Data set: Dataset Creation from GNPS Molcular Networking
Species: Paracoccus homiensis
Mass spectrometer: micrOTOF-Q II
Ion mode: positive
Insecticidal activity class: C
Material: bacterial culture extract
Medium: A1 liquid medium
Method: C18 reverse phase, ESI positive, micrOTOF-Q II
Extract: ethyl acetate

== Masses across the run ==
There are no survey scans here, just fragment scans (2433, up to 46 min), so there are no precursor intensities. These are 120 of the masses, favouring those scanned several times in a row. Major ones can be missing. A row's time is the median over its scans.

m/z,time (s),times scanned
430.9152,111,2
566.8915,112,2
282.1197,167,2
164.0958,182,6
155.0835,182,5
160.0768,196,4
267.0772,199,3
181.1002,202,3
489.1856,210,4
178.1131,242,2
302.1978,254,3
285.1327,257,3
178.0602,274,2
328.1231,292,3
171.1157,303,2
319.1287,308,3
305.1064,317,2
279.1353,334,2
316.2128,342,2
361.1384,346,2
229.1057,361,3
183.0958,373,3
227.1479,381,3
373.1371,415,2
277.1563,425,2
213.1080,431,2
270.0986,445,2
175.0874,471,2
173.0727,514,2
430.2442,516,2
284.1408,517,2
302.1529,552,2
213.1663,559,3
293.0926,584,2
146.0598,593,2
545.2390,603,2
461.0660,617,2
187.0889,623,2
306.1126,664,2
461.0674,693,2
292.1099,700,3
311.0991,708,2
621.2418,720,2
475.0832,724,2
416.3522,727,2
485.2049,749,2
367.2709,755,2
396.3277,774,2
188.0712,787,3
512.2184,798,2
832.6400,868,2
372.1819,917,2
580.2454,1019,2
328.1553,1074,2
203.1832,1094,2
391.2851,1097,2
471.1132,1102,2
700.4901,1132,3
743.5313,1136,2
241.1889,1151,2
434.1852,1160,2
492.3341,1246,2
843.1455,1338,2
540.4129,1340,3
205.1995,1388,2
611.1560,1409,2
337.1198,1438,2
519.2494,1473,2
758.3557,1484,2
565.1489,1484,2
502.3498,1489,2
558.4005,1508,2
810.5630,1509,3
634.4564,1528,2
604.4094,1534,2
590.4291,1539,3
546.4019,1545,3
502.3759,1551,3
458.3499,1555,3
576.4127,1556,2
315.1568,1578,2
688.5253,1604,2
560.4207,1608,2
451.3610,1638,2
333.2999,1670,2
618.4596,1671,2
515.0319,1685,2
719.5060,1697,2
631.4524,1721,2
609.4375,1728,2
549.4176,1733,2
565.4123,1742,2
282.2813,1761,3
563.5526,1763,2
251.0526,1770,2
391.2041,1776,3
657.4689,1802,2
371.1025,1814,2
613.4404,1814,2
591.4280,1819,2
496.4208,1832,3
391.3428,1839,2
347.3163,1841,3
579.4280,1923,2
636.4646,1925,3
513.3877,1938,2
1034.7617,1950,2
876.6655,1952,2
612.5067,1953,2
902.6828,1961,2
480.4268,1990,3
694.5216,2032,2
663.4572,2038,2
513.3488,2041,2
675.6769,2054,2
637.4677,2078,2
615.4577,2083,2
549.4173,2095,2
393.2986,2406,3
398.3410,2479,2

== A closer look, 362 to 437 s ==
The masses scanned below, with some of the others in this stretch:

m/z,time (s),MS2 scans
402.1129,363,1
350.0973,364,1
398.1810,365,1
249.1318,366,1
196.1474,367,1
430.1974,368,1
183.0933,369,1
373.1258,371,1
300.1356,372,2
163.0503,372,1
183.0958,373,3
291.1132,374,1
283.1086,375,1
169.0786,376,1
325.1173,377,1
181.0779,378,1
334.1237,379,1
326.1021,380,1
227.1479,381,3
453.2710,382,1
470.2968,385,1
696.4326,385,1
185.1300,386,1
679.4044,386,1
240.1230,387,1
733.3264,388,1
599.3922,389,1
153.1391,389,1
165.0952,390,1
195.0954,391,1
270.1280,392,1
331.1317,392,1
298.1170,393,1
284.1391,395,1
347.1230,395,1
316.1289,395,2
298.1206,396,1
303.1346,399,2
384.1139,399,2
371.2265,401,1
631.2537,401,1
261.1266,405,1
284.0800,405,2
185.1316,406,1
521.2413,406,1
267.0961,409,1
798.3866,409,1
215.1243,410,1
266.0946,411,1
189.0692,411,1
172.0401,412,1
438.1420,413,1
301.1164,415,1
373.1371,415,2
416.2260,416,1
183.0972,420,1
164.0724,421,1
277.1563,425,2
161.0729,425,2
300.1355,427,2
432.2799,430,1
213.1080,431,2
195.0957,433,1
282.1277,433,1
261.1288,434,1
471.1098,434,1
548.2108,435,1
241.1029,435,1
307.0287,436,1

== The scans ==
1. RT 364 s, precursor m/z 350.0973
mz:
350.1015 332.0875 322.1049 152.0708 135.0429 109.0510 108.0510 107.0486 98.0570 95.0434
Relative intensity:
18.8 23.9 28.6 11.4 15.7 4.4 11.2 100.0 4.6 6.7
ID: Low-mass fragments fit 152.0708 C8H10NO2+. Formula candidates: C12H22ClNNaO7+, score 0.13; C15H16N3O7+, score 0.13. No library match.

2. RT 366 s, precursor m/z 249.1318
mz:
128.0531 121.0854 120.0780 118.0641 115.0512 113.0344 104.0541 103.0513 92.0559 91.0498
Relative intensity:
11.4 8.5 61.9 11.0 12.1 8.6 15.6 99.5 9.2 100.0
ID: Low-mass fragments fit 121.0854 C5H13O3+, 118.0641 C8H8N+. Formula: undetermined. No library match.

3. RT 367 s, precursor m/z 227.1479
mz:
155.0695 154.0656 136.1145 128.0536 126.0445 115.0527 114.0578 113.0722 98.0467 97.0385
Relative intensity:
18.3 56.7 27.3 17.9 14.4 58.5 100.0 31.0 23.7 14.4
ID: Low-mass fragments fit 97.0385 C4H5N2O+. Formula: undetermined. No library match.

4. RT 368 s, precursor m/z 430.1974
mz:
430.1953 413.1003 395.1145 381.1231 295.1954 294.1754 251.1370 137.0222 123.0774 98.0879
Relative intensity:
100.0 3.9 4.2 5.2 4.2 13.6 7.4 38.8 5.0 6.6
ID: Formula candidates: C22H28N3O6+, score 0.11. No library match.

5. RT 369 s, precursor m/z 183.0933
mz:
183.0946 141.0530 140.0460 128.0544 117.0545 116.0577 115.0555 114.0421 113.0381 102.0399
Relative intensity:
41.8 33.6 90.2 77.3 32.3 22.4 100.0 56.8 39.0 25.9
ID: Formula: undetermined. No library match.

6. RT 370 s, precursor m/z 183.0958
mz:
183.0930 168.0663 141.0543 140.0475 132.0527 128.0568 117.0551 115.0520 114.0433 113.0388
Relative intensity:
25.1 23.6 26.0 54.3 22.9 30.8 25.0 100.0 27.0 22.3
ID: Formula: undetermined. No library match.

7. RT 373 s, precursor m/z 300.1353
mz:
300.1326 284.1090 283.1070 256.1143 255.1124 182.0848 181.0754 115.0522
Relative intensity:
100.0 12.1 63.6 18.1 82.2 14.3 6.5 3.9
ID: Likely formula C16H17N3O3 ([M+H]+, ion C16H18N3O3+). This scan alone may not settle the call. Confidence 0.90.
Peak formulas, by exact mass:
300.1326 precursor
283.1070 C16H15N2O3+ (loss of NH3)
255.1124 C15H15N2O2+ (loss of CH3NO)
181.0754 C12H9N2+ (loss of C4H9NO3)

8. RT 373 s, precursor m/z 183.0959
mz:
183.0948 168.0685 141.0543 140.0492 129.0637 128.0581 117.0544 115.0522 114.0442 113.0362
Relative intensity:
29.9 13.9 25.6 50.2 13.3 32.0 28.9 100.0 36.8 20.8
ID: Formula: undetermined. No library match.

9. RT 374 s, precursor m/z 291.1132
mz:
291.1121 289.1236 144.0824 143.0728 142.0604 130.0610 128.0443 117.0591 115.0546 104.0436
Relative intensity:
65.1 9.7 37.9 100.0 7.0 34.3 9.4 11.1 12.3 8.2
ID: Likely formula C18H14N2O2 ([M+H]+, ion C18H15N2O2+). Confidence 0.77.
Possible structures for C18H14N2O2 [M+H]+ (probability):
O=C1c2ccccc2C(=O)N1CCc1c[nH]c2ccccc12: 21%
something else: 79%
Peak formulas, by exact mass:
291.1121 precursor
143.0728 C10H9N+•
115.0546 C9H7+ (loss of C9H8N2O2)

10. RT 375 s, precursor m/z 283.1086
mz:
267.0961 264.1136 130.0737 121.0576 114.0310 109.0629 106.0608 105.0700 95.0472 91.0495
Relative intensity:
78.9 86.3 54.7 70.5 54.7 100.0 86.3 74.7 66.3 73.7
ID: Appears at about the same time as scan 7, and the two masses fit one molecule, C16H17N3O3, as [M+H]+ there and [M+H-NH3]+ here. So this ion is probably C16H15N2O3+.

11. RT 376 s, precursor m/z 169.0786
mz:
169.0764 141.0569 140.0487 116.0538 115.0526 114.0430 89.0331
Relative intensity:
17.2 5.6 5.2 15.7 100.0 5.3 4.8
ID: Likely formula C11H8N2 ([M+H]+, ion C11H9N2+). Confidence 0.90.
Possible structures for C11H8N2 [M+H]+ (probability):
Norharman, c1ccc2c(c1)[nH]c1cnccc12: 6%
Carboline, c1ccc2c(c1)[nH]c1ncccc12: 5%
something else: 89%
Peak formulas, by exact mass:
169.0764 precursor
140.0487 C10H6N+ (loss of CH3N)
115.0526 C9H7+ (loss of C2H2N2)

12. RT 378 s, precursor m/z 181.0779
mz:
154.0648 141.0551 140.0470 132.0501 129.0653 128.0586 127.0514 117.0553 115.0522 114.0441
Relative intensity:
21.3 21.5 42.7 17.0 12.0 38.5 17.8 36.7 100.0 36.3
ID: Mass differences fit HCN to 154.0648. Formula: undetermined. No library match.

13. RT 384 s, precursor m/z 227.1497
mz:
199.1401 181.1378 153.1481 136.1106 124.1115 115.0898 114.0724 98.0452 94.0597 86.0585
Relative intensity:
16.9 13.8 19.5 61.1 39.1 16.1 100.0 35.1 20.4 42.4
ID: Mass differences fit C2H2O3 to 153.1481. Low-mass fragments fit 124.1115 C8H14N+, 86.0585 C4H8NO+. Formula: undetermined. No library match.

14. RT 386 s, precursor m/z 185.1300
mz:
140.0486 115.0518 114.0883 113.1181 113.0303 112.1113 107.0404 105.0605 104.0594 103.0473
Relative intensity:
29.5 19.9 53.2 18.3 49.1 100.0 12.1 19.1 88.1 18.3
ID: Best ion formula, uncertain: C9H17N2O2+. The call may need more than this one scan. Some main peaks are unassigned, so the spectrum may be mixed.

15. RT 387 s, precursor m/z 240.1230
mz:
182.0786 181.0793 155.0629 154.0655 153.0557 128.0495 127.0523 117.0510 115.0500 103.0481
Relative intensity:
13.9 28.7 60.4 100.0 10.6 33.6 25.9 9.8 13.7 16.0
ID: Formula: undetermined. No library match.

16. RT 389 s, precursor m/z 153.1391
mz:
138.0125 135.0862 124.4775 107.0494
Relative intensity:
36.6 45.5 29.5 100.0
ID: Best ion formula, uncertain: C9H17N2+. Some main peaks are unassigned, so the spectrum may be mixed.

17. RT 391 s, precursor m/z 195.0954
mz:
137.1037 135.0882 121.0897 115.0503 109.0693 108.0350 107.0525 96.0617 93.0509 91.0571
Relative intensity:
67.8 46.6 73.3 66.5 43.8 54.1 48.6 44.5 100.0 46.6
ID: Formula: undetermined. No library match.

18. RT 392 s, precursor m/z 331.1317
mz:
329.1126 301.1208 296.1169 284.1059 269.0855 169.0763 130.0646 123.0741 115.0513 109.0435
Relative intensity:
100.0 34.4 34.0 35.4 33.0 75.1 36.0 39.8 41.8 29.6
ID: Mass differences fit C6H10O5 to 169.0763. Low-mass fragments fit 130.0646 C9H8N+. Formula: undetermined. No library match.

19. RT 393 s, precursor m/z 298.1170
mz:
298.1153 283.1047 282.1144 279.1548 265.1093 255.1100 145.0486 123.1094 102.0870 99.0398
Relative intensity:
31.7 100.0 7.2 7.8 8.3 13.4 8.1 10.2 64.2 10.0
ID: Mass differences fit HNCO to 255.1100. Formula: undetermined. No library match.

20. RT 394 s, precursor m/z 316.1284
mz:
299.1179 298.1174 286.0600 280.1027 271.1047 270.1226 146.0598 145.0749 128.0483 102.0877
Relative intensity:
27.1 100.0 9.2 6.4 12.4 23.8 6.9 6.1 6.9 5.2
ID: Likely formula C16H17N3O4 ([M+H]+, ion C16H18N3O4+). Confidence 0.92.
Possible structures for C16H17N3O4 [M+H]+ (probability):
Asperochramide D, O=C1NC(CC2(O)C(=O)Nc3ccccc32)C(=O)N2CCCC12: 19%
O=C1C2CCCN2C(=O)C2(O)CC3(O)c4ccccc4NC3N12 (in silico): 3%
O=C1C2C(O)C3(O)c4ccccc4NC3N2C(=O)C2CCCN12 (in silico): 3%
something else: 75%
Peak formulas, by exact mass:
298.1174 C16H16N3O3+ (loss of H2O)
271.1047 C15H15N2O3+ (loss of CH3NO)
270.1226 C15H16N3O2+ (loss of CH2O2)
146.0598 C9H8NO+ (loss of C7H10N2O3)
145.0749 C9H9N2+ (loss of C7H9NO4)
128.0483 C9H6N+ (loss of C7H12N2O4)

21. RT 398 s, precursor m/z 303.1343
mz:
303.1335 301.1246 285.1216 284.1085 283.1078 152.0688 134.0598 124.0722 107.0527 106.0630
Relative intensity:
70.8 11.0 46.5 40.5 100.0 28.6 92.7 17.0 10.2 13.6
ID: Mass differences fit H2O to 285.1216. Formula candidates: C16H19N2O4+, score 0.88. If right, neutral C16H18N2O4, [M+H]+. Assuming C16H19N2O4+: fragment formulas: 285.1216 C16H17N2O3+, 152.0688 C8H10NO2+, 134.0598 C8H8NO+. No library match.

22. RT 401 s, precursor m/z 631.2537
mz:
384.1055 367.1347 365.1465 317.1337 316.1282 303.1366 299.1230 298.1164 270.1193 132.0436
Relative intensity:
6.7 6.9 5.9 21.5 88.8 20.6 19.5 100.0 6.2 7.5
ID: Composition C32H35N6O8+; not identified further. Confidence 0.98.
Peak formulas, by exact mass:
316.1282 C16H18N3O4+
303.1366 C21H19O2+
298.1164 C16H16N3O3+
270.1193 C10H16N5O4+
132.0436 C8H6NO+

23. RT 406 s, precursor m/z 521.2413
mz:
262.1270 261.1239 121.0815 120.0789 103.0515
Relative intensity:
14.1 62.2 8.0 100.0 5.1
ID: Composition C28H33N4O6+; not identified further.

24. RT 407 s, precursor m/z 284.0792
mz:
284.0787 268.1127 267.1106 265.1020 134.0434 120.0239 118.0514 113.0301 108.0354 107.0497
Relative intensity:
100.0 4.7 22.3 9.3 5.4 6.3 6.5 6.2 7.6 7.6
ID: Low-mass fragments fit 107.0497 C7H7O+. Formula: undetermined. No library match.

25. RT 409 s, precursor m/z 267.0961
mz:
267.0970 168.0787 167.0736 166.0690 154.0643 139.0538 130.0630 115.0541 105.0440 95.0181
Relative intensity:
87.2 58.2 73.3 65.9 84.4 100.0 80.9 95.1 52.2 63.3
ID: Low-mass fragments fit 115.0541 C9H7+, 105.0440 C6H5N2+. Formula: undetermined. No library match.

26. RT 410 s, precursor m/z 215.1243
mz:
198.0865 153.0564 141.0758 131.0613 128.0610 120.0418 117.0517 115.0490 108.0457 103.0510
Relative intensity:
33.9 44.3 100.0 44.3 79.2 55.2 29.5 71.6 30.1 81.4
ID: Low-mass fragments fit 141.0758 C5H9N4O+. Formula: undetermined. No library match.

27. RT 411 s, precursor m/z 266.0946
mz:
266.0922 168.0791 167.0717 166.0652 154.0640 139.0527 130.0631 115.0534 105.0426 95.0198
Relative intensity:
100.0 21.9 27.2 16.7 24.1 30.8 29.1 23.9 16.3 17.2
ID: Low-mass fragments fit 115.0534 C9H7+. Formula: undetermined. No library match.

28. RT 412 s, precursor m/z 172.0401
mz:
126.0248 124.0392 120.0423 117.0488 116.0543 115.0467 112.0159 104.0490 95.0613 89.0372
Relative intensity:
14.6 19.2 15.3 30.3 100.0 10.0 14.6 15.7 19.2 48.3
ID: Best ion formula, uncertain: C10H6NO2+. Another ion of the same compound would help confirm this. Some main peaks are unassigned, so the spectrum may be mixed.

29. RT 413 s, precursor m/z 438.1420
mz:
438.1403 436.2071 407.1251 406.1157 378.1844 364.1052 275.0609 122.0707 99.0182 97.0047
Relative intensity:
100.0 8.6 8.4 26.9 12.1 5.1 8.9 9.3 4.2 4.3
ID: Low-mass fragments fit 99.0182 C3H3N2O2+. Formula: undetermined. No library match.

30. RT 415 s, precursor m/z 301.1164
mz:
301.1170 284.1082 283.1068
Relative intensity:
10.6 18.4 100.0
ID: [M+H]+ of C16H16N2O4; best candidate, uncertain: 3,4,5-trihydroxy-1-(9H-pyrido[3,4-b]indol-1-yl)pentan-1-one, O=C(CC(O)C(O)CO)c1nccc2c1[nH]c1ccccc12. Confidence 0.66.
Possible structures for C16H16N2O4 [M+H]+ (probability):
3,4,5-trihydroxy-1-(9H-pyrido[3,4-b]indol-1-yl)pentan-1-one, O=C(CC(O)C(O)CO)c1nccc2c1[nH]c1ccccc12: 66%
3,4,5-trihydroxy-2-(9H-pyrido[3,4-b]indol-1-yl)pentanal, O=CC(c1nccc2c1[nH]c1ccccc12)C(O)C(O)CO: 8%
something else: 26%
Peak formulas, by exact mass:
301.1170 precursor
283.1068 C16H15N2O3+ (loss of H2O)

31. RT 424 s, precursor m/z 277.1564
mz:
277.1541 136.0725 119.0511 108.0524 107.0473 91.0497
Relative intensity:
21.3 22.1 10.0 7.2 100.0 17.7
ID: Composition C15H21N2O3+; not identified further. This scan alone may not settle the call. Some main peaks are unassigned, so the spectrum may be mixed.

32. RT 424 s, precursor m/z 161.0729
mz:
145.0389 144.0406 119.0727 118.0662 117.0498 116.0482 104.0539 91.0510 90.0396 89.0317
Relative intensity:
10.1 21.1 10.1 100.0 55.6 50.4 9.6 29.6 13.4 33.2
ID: Mass differences fit HNCO to 118.0662. Formula: undetermined. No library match.

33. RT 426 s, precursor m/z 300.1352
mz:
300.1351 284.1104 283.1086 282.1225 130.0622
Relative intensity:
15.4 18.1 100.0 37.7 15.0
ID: Best ion formula, uncertain: C16H18N3O3+. The call may need more than this one scan.

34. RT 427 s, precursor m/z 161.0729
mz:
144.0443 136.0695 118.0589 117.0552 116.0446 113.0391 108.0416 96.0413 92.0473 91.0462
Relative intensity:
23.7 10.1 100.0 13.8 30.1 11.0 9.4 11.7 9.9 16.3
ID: Mass differences fit NH3 to 144.0443. Low-mass fragments fit 113.0391 C9H5+. Formula: undetermined. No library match.

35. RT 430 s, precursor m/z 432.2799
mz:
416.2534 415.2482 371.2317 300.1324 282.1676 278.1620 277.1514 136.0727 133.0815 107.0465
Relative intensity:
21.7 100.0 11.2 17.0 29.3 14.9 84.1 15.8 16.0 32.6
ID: Best ion formula, uncertain: C18H42NO10+. This scan alone may not settle the call.

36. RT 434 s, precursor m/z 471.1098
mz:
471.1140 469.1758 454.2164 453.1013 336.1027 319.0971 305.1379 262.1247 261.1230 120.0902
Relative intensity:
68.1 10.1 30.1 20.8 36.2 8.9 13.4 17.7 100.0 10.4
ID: Formula: undetermined. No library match.

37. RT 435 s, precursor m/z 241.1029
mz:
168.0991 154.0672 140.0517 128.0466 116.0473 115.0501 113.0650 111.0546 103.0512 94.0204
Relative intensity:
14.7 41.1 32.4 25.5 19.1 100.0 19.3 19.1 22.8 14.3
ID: Formula: undetermined. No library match.

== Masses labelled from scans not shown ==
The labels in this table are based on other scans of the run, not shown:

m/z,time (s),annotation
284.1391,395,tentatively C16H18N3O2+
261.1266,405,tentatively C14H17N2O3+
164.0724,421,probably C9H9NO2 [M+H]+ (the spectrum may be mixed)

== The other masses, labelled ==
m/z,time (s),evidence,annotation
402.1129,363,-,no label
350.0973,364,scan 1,no label
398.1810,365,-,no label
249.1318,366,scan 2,no label
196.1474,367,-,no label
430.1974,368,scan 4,no label
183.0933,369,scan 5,no label
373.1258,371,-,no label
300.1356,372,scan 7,probably C16H17N3O3 [M+H]+
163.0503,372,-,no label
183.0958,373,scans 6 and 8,no label
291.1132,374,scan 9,probably C18H14N2O2 [M+H]+
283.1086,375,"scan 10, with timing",probably [M+H-NH3]+ of the molecule that gives 300.1356 (C16H17N3O3)
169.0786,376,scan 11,probably C11H8N2 [M+H]+
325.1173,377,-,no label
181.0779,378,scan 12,no label
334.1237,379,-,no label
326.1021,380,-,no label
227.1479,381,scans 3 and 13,no label
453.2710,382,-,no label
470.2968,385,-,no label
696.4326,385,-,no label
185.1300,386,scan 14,tentatively C9H17N2O2+ (the spectrum may be mixed)
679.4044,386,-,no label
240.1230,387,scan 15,no label
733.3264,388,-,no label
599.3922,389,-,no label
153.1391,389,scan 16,tentatively C9H17N2+ (the spectrum may be mixed)
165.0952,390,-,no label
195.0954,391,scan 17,no label
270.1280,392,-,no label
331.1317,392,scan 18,no label
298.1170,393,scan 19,no label
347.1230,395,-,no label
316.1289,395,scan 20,probably C16H17N3O4 [M+H]+
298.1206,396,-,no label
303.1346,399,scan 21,no label
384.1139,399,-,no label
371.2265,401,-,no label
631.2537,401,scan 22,C32H35N6O8+
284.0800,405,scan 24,no label
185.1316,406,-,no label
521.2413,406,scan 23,probably C28H33N4O6+
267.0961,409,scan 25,no label
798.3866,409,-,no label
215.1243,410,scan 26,no label
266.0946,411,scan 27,no label
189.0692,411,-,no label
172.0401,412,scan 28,tentatively C10H6NO2+ (the spectrum may be mixed)
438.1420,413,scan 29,no label
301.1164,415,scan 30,"tentatively 3,4,5-trihydroxy-1-(9H-pyrido[3,4-b]indol-1-yl)pentan-1-one, C16H16N2O4 [M+H]+"
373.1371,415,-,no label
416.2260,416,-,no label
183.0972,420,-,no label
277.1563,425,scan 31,probably C15H21N2O3+ (the spectrum may be mixed)
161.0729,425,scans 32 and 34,no label
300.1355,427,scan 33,tentatively C16H18N3O3+
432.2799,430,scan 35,tentatively C18H42NO10+
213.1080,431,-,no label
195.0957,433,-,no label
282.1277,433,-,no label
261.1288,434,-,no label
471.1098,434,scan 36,no label
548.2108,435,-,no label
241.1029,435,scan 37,no label
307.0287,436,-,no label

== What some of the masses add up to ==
- At 372 s, 2 masses probably come from one molecule, C16H17N3O3: 300.1356 [M+H]+ and 283.1086 [M+H-NH3]+.